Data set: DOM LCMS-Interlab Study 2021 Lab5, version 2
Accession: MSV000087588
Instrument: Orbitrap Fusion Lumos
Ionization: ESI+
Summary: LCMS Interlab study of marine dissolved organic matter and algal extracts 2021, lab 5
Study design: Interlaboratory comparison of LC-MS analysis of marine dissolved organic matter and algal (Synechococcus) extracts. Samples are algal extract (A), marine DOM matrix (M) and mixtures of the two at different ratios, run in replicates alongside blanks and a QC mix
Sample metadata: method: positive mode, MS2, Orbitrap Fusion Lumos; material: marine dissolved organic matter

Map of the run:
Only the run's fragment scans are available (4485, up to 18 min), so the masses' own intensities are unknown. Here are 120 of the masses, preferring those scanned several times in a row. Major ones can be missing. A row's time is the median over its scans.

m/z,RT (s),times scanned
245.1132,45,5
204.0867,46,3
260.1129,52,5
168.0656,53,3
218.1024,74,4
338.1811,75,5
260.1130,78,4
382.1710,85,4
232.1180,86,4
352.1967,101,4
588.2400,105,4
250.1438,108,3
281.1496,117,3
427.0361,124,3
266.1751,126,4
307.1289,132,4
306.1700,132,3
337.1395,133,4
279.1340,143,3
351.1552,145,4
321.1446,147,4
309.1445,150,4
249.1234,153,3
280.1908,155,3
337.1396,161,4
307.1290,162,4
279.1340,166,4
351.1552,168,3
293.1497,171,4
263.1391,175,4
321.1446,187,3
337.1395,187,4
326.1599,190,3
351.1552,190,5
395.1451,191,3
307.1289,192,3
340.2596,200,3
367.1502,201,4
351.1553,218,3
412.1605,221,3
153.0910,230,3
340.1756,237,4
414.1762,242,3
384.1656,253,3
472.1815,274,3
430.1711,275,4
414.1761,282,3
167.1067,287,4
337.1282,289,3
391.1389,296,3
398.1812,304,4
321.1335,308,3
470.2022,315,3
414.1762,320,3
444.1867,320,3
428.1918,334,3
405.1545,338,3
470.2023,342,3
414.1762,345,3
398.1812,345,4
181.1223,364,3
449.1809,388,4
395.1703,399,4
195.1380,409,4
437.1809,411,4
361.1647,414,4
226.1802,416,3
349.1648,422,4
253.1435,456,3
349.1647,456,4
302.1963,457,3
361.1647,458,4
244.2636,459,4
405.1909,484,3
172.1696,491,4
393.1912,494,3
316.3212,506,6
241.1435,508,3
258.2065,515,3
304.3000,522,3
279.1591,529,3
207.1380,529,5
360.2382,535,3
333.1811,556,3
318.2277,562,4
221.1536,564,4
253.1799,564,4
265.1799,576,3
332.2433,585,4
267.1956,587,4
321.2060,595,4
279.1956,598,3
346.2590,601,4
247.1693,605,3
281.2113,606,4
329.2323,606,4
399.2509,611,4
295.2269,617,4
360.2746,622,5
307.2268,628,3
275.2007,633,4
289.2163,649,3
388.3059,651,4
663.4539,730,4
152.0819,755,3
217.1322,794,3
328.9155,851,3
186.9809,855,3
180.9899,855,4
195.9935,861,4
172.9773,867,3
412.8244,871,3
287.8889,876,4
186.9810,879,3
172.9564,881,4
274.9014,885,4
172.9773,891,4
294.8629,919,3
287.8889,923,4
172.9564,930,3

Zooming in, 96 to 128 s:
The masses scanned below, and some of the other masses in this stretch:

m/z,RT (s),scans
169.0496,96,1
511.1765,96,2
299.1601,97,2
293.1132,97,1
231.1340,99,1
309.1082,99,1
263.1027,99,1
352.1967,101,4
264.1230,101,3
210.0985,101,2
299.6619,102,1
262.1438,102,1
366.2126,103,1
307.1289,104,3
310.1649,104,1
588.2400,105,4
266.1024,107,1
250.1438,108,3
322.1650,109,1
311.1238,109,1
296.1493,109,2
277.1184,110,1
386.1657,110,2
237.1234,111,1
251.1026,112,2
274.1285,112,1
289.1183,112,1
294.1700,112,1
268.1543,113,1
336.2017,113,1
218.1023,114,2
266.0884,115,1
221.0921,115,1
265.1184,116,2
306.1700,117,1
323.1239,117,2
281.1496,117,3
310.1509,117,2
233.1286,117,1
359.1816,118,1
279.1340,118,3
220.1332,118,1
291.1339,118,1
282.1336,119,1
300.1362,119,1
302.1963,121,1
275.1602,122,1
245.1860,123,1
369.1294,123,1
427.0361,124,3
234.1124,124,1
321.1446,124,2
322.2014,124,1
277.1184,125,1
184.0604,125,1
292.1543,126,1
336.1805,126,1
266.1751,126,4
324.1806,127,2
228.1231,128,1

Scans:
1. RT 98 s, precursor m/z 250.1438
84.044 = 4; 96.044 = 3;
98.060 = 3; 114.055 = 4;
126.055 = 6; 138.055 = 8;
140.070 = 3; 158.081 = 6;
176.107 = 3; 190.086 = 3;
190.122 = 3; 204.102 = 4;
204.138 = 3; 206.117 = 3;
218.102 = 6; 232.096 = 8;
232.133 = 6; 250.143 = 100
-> The ion is C14H20NO3+.
Peak formulas, by exact mass: m/z 250.143 C14H20NO3+ (precursor); m/z 232.133 C14H18NO2+ loss of H2O; m/z 206.117 C12H16NO2+ loss of C2H4O; m/z 204.138 C13H18NO+ loss of CH2O2; m/z 204.102 C12H14NO2+ loss of C2H6O; m/z 190.122 C12H16NO+ loss of C2H4O2; m/z 190.086 C11H12NO2+ loss of C3H8O; m/z 176.107 C11H14NO+ loss of C3H6O2; m/z 158.081 C7H12NO3+ loss of C7H8; m/z 140.070 C7H10NO2+; m/z 138.055 C7H8NO2+; m/z 126.055 C6H8NO2+; m/z 114.055 C5H8NO2+; m/z 98.060 C5H8NO+; m/z 96.044 C5H6NO+; m/z 84.044 C4H6NO+

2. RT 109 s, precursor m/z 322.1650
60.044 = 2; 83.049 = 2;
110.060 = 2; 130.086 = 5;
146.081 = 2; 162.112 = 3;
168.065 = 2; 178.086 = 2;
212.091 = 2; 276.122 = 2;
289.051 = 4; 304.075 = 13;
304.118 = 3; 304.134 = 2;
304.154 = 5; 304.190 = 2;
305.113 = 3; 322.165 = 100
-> The ion is C17H24NO5+. This scan alone may not settle the call.
Peak formulas, by exact mass: m/z 322.165 C17H24NO5+ (precursor); m/z 304.154 C17H22NO4+ loss of H2O; m/z 276.122 C15H18NO4+ loss of C2H6O; m/z 212.091 C10H14NO4+; m/z 178.086 C10H12NO2+; m/z 168.065 C8H10NO3+; m/z 162.112 C7H16NO3+; m/z 146.081 C6H12NO3+; m/z 130.086 C6H12NO2+; m/z 110.060 C6H8NO+; m/z 83.049 C5H7O+; m/z 60.044 C2H6NO+

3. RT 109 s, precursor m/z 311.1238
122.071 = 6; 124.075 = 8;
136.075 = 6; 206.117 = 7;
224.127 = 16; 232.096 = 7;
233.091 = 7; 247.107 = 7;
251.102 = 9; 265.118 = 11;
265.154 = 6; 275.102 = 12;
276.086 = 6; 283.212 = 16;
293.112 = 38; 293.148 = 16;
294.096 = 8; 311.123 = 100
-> Likely formula C14H18N2O6 ([M+H]+, ion C14H19N2O6+).
Chance of each structure for C14H18N2O6 [M+H]+: 42% O=C(O)CCCCN=CC=C1C=C(C(=O)O)NC(C(=O)O)C1; 19% NC(=O)CCC(NC(Cc1ccc(O)cc1)C(=O)O)C(=O)O; 4% Valine-betaxanthin, CC(C)C(N=CC=C1C=C(C(=O)O)NC(C(=O)O)C1)C(=O)O; 4% O=C(O)CC12OC3C=CCCCNC3C1C(=O)NC2C(=O)O; 31% something else
Peak formulas, by exact mass: m/z 311.123 C14H19N2O6+ (precursor); m/z 293.112 C14H17N2O5+ loss of H2O; m/z 276.086 C14H14NO5+ loss of H2O + NH3; m/z 275.102 C14H15N2O4+ loss of 2 H2O; m/z 265.118 C13H17N2O4+ loss of CH2O2; m/z 251.102 C12H15N2O4+ loss of C2H4O2; m/z 247.107 C13H15N2O3+ loss of CH2O2 + H2O; m/z 233.091 C12H13N2O3+ loss of C2H6O3; m/z 232.096 C13H14NO3+ loss of CH5NO3; m/z 224.127 C12H18NO3+ loss of C2HNO3; m/z 206.117 C12H16NO2+; m/z 136.075 C8H10NO+; m/z 124.075 C7H10NO+

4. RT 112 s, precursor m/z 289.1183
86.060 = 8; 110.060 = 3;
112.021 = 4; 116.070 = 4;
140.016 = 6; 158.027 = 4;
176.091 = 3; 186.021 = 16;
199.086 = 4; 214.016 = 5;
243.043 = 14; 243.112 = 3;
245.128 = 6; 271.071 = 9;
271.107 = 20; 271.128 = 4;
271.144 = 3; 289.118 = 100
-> Likely formula C15H16N2O4 ([M+H]+, ion C15H17N2O4+).

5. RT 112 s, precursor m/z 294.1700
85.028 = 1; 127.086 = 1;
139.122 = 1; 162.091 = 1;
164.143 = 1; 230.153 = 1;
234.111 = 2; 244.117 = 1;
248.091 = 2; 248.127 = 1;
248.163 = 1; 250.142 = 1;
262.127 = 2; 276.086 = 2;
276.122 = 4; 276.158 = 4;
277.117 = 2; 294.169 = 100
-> Tentative composition C16H24NO4+.
Peak formulas, by exact mass: m/z 294.169 C16H24NO4+ (precursor); m/z 276.158 C16H22NO3+ loss of H2O; m/z 248.127 C14H18NO3+ loss of C2H6O; m/z 234.111 C13H16NO3+ loss of C3H8O; m/z 230.153 C15H20NO+ loss of CH2O2 + H2O; m/z 164.143 C11H18N+; m/z 162.091 C10H12NO+; m/z 85.028 C4H5O2+

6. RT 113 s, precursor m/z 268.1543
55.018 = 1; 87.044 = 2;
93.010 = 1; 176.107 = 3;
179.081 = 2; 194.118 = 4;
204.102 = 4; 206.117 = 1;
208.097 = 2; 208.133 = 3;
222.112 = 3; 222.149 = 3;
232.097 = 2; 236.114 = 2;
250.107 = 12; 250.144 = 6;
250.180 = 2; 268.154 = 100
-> The ion is C14H22NO4+.
Peak formulas, by exact mass: m/z 268.154 C14H22NO4+ (precursor); m/z 250.144 C14H20NO3+ loss of H2O; m/z 222.149 C13H20NO2+ loss of CH2O2; m/z 222.112 C12H16NO3+ loss of C2H6O; m/z 208.133 C12H18NO2+ loss of C2H4O2; m/z 208.097 C11H14NO3+ loss of C3H8O; m/z 206.117 C12H16NO2+ loss of C2H6O2; m/z 204.102 C12H14NO2+; m/z 194.118 C11H16NO2+ loss of C3H6O2; m/z 176.107 C11H14NO+ loss of C3H8O3; m/z 87.044 C4H7O2+; m/z 55.018 C3H3O+

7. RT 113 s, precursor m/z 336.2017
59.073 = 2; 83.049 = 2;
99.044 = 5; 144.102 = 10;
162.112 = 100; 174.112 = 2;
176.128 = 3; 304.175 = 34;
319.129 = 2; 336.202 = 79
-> Likely formula C15H29NO7 ([M+H]+, ion C15H30NO7+).
Peak formulas, by exact mass: m/z 336.202 C15H30NO7+ (precursor); m/z 304.175 C14H26NO6+ loss of CH4O; m/z 162.112 C7H16NO3+; m/z 144.102 C7H14NO2+; m/z 99.044 C5H7O2+

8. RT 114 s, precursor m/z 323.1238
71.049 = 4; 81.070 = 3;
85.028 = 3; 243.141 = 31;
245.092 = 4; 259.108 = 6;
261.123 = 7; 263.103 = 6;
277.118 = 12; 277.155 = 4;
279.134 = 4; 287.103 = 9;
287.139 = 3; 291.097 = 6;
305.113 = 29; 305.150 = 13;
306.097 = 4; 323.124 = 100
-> Tentative composition C15H19N2O6+.
Peak formulas, by exact mass: m/z 323.124 C15H19N2O6+ (precursor); m/z 306.097 C15H16NO6+ loss of NH3; m/z 305.113 C15H17N2O5+ loss of H2O; m/z 291.097 C14H15N2O5+ loss of CH4O; m/z 287.103 C15H15N2O4+ loss of 2 H2O; m/z 279.134 C14H19N2O4+ loss of CO2; m/z 277.118 C14H17N2O4+ loss of CH2O2; m/z 263.103 C13H15N2O4+ loss of C2H4O2; m/z 261.123 C14H17N2O3+ loss of CH2O3; m/z 259.108 C14H15N2O3+ loss of CH2O2 + H2O; m/z 245.092 C13H13N2O3+ loss of C2H6O3; m/z 85.028 C4H5O2+; m/z 81.070 C6H9+; m/z 71.049 C4H7O+

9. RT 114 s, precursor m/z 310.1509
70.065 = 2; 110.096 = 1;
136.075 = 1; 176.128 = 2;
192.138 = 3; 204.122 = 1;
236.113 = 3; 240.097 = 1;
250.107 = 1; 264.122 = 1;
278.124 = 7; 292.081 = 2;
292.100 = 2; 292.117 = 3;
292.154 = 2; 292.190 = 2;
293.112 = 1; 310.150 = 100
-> Reads as metal adduct ion.

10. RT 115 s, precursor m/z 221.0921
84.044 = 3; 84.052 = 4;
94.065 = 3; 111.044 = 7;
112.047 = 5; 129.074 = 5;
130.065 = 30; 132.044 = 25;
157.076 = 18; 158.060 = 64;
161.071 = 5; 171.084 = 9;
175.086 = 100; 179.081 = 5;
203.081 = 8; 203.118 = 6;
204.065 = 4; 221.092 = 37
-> [M+H]+ of C11H12N2O3; best candidate, uncertain: Oxindolylalanine, NC(CC1C(=O)Nc2ccccc21)C(=O)O.
Chance of each structure for C11H12N2O3 [M+H]+: 62% Oxindolylalanine, NC(CC1C(=O)Nc2ccccc21)C(=O)O; 4% O=C(O)C1CC2c3ccccc3NOC2N1; 4% 2-(3-amino-2-oxo-3,4-dihydro-1H-quinolin-4-yl)acetic acid, NC1C(=O)Nc2ccccc2C1CC(=O)O; 3% O=C(O)C1CC2(O)c3ccccc3NC2N1; 27% something else
Peak formulas, by exact mass: m/z 221.092 C11H13N2O3+ (precursor); m/z 204.065 C11H10NO3+ loss of NH3; m/z 203.081 C11H11N2O2+ loss of H2O; m/z 179.081 C9H11N2O2+ loss of C2H2O; m/z 175.086 C10H11N2O+ loss of CH2O2; m/z 161.071 C9H9N2O+ loss of C2H4O2; m/z 158.060 C10H8NO+ loss of CH5NO2; m/z 157.076 C10H9N2+ loss of CH2O2 + H2O; m/z 132.044 C8H6NO+ loss of C3H7NO2; m/z 130.065 C9H8N+ loss of C2H5NO3; m/z 111.044 C6H7O2+

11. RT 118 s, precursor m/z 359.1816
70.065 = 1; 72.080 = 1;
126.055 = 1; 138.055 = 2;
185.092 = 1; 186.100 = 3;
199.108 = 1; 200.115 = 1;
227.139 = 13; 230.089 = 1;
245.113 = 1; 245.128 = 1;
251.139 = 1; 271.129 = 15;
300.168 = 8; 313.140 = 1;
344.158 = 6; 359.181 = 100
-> Likely formula C16H26N2O7 ([M+H]+, ion C16H27N2O7+). Class: Carboxylic acids and derivatives.
Peak formulas, by exact mass: m/z 359.181 C16H27N2O7+ (precursor); m/z 344.158 C15H24N2O7+•; m/z 300.168 C14H24N2O5+•; m/z 271.129 C12H19N2O5+ loss of C4H8O2; m/z 251.139 C13H19N2O3+; m/z 245.128 C14H17N2O2+; m/z 245.113 C10H17N2O5+; m/z 227.139 C11H19N2O3+; m/z 199.108 C9H15N2O3+; m/z 185.092 C8H13N2O3+; m/z 138.055 C7H8NO2+; m/z 126.055 C6H8NO2+; m/z 72.080 C4H10N+

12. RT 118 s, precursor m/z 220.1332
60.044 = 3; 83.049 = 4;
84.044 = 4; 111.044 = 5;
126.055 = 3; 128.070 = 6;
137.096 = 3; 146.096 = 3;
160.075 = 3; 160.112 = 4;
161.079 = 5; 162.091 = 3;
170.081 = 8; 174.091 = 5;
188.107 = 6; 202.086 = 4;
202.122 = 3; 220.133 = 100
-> Likely formula C13H17NO2 ([M+H]+, ion C13H18NO2+).
Peak formulas, by exact mass: m/z 220.133 C13H18NO2+ (precursor); m/z 202.122 C13H16NO+ loss of H2O; m/z 188.107 C12H14NO+ loss of CH4O; m/z 174.091 C11H12NO+ loss of C2H6O; m/z 162.091 C10H12NO+ loss of C3H6O; m/z 160.112 C11H14N+ loss of C2H4O2; m/z 160.075 C10H10NO+ loss of C3H8O; m/z 146.096 C10H12N+ loss of C3H6O2; m/z 137.096 C9H13O+ loss of C4H5NO; m/z 128.070 C6H10NO2+ loss of C7H8; m/z 126.055 C6H8NO2+ loss of C7H10; m/z 111.044 C6H7O2+; m/z 84.044 C4H6NO+; m/z 83.049 C5H7O+; m/z 60.044 C2H6NO+

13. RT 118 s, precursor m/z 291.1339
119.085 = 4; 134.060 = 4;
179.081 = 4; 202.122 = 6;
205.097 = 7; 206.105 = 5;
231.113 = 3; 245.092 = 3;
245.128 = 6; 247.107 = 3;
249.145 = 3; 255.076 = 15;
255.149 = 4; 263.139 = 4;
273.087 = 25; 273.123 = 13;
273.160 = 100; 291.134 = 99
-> Tentative composition C15H19N2O4+.

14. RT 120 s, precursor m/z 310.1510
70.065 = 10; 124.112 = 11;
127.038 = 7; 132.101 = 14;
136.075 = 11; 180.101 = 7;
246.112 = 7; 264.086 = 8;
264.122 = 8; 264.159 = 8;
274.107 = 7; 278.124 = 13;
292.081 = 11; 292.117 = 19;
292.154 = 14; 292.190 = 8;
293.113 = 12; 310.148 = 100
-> Likely calcium adduct ion: CaC15H28NOS+.

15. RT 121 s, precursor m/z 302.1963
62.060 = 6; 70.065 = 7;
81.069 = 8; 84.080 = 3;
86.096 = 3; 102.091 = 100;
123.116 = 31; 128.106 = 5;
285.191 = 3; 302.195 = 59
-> [M+H]+ of C15H27NO5; best candidate, uncertain: CC1(C)CC(OC(=O)CCC(=O)O)CC(C)(C)N1CCO.
Chance of each structure for C15H27NO5 [M+H]+: 64% CC1(C)CC(OC(=O)CCC(=O)O)CC(C)(C)N1CCO; 5% CC1(C)CC(O)CC(C)(C)N1CCOC(=O)CCC(=O)O; 4% CCON1C(C)(C)CC(OC(=O)CCC(=O)O)CC1(C)C; 3% CC(O)N1C(C)(C)CC(OC(=O)CCC(=O)O)CC1(C)C; 24% something else
Peak formulas, by exact mass: m/z 302.195 C15H28NO5+ (precursor); m/z 128.106 C7H14NO+; m/z 123.116 C9H15+; m/z 102.091 C5H12NO+; m/z 81.069 C6H9+; m/z 70.065 C4H8N+; m/z 62.060 C2H8NO+

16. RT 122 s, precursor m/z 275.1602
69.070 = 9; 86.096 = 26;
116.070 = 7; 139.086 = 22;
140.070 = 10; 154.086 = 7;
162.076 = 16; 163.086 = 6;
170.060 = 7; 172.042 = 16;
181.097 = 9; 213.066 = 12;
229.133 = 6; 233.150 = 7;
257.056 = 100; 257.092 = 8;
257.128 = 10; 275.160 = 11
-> Likely formula C12H22N2O5 ([M+H]+, ion C12H23N2O5+).

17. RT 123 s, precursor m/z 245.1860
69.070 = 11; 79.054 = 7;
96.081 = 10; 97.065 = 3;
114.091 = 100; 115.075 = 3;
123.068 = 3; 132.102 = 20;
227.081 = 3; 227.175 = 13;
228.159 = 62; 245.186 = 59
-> The ion is C12H25N2O3+. Class: Fatty Acyls.
Peak formulas, by exact mass: m/z 245.186 C12H25N2O3+ (precursor); m/z 228.159 C12H22NO3+ loss of NH3; m/z 227.175 C12H23N2O2+ loss of H2O; m/z 132.102 C6H14NO2+; m/z 114.091 C6H12NO+; m/z 96.081 C6H10N+; m/z 79.054 C6H7+; m/z 69.070 C5H9+

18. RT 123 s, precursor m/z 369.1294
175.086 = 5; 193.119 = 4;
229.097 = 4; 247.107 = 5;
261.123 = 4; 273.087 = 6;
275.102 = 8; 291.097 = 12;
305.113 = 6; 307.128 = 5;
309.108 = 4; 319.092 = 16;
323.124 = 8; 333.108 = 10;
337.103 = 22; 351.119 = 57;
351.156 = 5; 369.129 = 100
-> Likely formula C16H20N2O8 ([M+H]+, ion C16H21N2O8+).
Peak formulas, by exact mass: m/z 369.129 C16H21N2O8+ (precursor); m/z 351.119 C16H19N2O7+ loss of H2O; m/z 337.103 C15H17N2O7+ loss of CH4O; m/z 333.108 C16H17N2O6+ loss of 2 H2O; m/z 323.124 C15H19N2O6+ loss of CH2O2; m/z 319.092 C15H15N2O6+; m/z 309.108 C14H17N2O6+ loss of C2H4O2; m/z 307.128 C15H19N2O5+ loss of CH2O3; m/z 305.113 C15H17N2O5+ loss of CH2O2 + H2O; m/z 291.097 C14H15N2O5+ loss of C2H6O3; m/z 275.102 C14H15N2O4+ loss of C2H6O4; m/z 273.087 C14H13N2O4+; m/z 261.123 C14H17N2O3+; m/z 247.107 C13H15N2O3+; m/z 229.097 C13H13N2O2+; m/z 175.086 C10H11N2O+

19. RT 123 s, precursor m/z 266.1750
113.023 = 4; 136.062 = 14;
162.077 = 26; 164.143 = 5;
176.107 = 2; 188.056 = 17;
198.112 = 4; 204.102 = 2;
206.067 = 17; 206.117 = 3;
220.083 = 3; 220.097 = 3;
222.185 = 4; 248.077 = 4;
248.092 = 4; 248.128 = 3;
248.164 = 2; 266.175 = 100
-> The ion is C15H24NO3+. This scan alone may not settle the call.

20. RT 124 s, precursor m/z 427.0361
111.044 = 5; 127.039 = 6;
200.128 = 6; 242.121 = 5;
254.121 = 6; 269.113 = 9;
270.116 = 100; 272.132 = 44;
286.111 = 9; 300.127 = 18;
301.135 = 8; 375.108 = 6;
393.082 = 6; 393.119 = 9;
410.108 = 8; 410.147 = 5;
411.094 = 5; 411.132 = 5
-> Fragments with one fitting formula: 127.039 C6H7O3+, 111.044 C6H7O2+. No confident formula. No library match.

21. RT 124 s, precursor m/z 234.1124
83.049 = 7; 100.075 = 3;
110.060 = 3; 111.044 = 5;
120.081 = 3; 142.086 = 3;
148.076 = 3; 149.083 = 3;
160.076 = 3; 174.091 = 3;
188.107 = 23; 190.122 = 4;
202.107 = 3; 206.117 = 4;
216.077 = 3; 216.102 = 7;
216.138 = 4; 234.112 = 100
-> The ion is C13H16NO3+.
Peak formulas, by exact mass: m/z 234.112 C13H16NO3+ (precursor); m/z 216.102 C13H14NO2+ loss of H2O; m/z 206.117 C12H16NO2+ loss of CO; m/z 190.122 C12H16NO+ loss of CO2; m/z 188.107 C12H14NO+ loss of CH2O2; m/z 174.091 C11H12NO+ loss of C2H4O2; m/z 160.076 C10H10NO+ loss of C3H6O2; m/z 149.083 C9H11NO+•; m/z 148.076 C9H10NO+ loss of C4H6O2; m/z 142.086 C7H12NO2+ loss of C6H4O; m/z 120.081 C8H10N+; m/z 111.044 C6H7O2+; m/z 110.060 C6H8NO+; m/z 100.075 C5H10NO+; m/z 83.049 C5H7O+

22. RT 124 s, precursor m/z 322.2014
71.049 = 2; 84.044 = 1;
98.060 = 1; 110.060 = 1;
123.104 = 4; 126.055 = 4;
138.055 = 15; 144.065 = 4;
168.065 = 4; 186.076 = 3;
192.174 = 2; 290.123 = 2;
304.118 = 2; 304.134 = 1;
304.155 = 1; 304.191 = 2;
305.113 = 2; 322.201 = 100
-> The ion is C18H28NO4+.
Peak formulas, by exact mass: m/z 322.201 C18H28NO4+ (precursor); m/z 304.191 C18H26NO3+ loss of H2O; m/z 192.174 C13H22N+; m/z 186.076 C8H12NO4+; m/z 168.065 C8H10NO3+; m/z 144.065 C6H10NO3+; m/z 138.055 C7H8NO2+; m/z 126.055 C6H8NO2+; m/z 110.060 C6H8NO+; m/z 98.060 C5H8NO+; m/z 84.044 C4H6NO+; m/z 71.049 C4H7O+

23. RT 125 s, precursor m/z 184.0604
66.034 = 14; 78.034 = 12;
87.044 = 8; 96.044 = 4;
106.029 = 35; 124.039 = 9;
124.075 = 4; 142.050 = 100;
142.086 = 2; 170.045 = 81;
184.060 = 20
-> Likely formula C8H9NO4 ([M+H]+, ion C8H10NO4+). Class: Pyridines and derivatives.
Chance of each structure for C8H9NO4 [M+H]+: 16% methyl 5-(dihydroxymethyl)pyridine-2-carboxylate, COC(=O)c1ccc(C(O)O)cn1; 84% something else
Peak formulas, by exact mass: m/z 184.060 C8H10NO4+ (precursor); m/z 170.045 C7H8NO4+ loss of CH2; m/z 142.050 C6H8NO3+ loss of C2H2O; m/z 124.039 C6H6NO2+ loss of C2H4O2; m/z 106.029 C6H4NO+ loss of C2H6O3; m/z 87.044 C4H7O2+ loss of C4H3NO2; m/z 78.034 C5H4N+; m/z 66.034 C4H4N+

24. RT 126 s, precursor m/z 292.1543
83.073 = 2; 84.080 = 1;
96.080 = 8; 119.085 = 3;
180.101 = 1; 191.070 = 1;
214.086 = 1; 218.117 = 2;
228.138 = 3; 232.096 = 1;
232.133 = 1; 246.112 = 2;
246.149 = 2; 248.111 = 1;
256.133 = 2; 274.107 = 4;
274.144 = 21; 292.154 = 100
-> Likely formula C16H21NO4 ([M+H]+, ion C16H22NO4+).
Chance of each structure for C16H21NO4 [M+H]+: 18% O=C1CC2CC3C(=O)C4(O)N5CCCC13C4(C2)C(O)CC5; 12% O=C1C=C2C(O)(CCCN3CCC4=CCC(O)CC423)CO1; 70% something else
Peak formulas, by exact mass: m/z 292.154 C16H22NO4+ (precursor); m/z 274.144 C16H20NO3+ loss of H2O; m/z 256.133 C16H18NO2+ loss of 2 H2O; m/z 246.149 C15H20NO2+ loss of CH2O2; m/z 246.112 C14H16NO3+ loss of C2H6O; m/z 232.133 C14H18NO2+ loss of C2H4O2; m/z 232.096 C13H14NO3+ loss of C3H8O; m/z 228.138 C15H18NO+ loss of CH2O2 + H2O; m/z 218.117 C13H16NO2+ loss of C3H6O2; m/z 214.086 C13H12NO2+; m/z 191.070 C11H11O3+; m/z 180.101 C10H14NO2+; m/z 119.085 C9H11+; m/z 96.080 C6H10N+; m/z 84.080 C5H10N+

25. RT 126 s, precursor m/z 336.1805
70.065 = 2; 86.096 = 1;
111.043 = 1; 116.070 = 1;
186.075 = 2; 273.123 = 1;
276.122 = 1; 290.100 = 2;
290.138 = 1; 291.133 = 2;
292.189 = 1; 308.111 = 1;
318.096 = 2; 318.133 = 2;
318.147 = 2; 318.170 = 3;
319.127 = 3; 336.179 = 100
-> Likely formula C18H25NO5 ([M+H]+, ion C18H26NO5+).
Peak formulas, by exact mass: m/z 336.179 C18H26NO5+ (precursor); m/z 318.170 C18H24NO4+ loss of H2O; m/z 292.189 C17H26NO3+ loss of CO2; m/z 290.138 C16H20NO4+ loss of C2H6O; m/z 276.122 C15H18NO4+ loss of C3H8O; m/z 186.075 C8H12NO4+; m/z 116.070 C5H10NO2+; m/z 111.043 C6H7O2+; m/z 86.096 C5H12N+; m/z 70.065 C4H8N+

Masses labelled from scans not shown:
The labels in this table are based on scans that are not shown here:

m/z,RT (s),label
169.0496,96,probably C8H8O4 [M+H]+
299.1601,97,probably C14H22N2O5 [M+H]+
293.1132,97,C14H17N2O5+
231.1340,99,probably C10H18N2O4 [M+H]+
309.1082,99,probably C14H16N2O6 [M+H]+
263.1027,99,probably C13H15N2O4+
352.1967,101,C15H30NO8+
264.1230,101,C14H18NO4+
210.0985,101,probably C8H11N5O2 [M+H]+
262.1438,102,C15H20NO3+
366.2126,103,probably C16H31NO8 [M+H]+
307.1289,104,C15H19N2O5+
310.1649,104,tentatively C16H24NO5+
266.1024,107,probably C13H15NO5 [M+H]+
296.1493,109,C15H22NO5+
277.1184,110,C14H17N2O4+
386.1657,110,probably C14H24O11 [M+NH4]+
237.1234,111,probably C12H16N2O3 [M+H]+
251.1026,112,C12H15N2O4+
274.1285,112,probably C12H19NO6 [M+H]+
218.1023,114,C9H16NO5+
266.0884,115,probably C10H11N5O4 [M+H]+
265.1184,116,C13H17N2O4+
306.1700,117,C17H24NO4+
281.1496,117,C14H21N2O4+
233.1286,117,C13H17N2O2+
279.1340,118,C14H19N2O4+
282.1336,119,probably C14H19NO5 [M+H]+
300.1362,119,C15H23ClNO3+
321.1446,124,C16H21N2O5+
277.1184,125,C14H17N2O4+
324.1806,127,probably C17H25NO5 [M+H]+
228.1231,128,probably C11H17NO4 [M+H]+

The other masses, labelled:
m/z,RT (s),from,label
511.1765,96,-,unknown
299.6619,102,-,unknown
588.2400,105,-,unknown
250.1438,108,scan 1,C14H20NO3+
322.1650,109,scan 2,probably C17H24NO5+
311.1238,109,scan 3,probably C14H18N2O6 [M+H]+
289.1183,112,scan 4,probably C15H16N2O4 [M+H]+
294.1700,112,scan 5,tentatively C16H24NO4+
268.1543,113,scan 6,C14H22NO4+
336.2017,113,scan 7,probably C15H29NO7 [M+H]+
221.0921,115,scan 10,"tentatively Oxindolylalanine, C11H12N2O3 [M+H]+"
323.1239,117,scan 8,tentatively C15H19N2O6+
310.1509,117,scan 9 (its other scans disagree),probably a metal adduct ion
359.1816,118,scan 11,probably C16H26N2O7 [M+H]+
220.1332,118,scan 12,probably C13H17NO2 [M+H]+
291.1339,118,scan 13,tentatively C15H19N2O4+
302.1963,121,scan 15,"tentatively CC1(C)CC(OC(=O)CCC(=O)O)CC(C)(C)N1CCO, C15H27NO5 [M+H]+, usually a lab contaminant"
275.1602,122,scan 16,probably C12H22N2O5 [M+H]+
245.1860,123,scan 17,C12H25N2O3+
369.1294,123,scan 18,probably C16H20N2O8 [M+H]+
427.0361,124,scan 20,unknown
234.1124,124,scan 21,C13H16NO3+
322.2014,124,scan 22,C18H28NO4+
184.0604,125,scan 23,probably C8H9NO4 [M+H]+
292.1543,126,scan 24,probably C16H21NO4 [M+H]+
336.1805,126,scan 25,probably C18H25NO5 [M+H]+
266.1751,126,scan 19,probably C15H24NO3+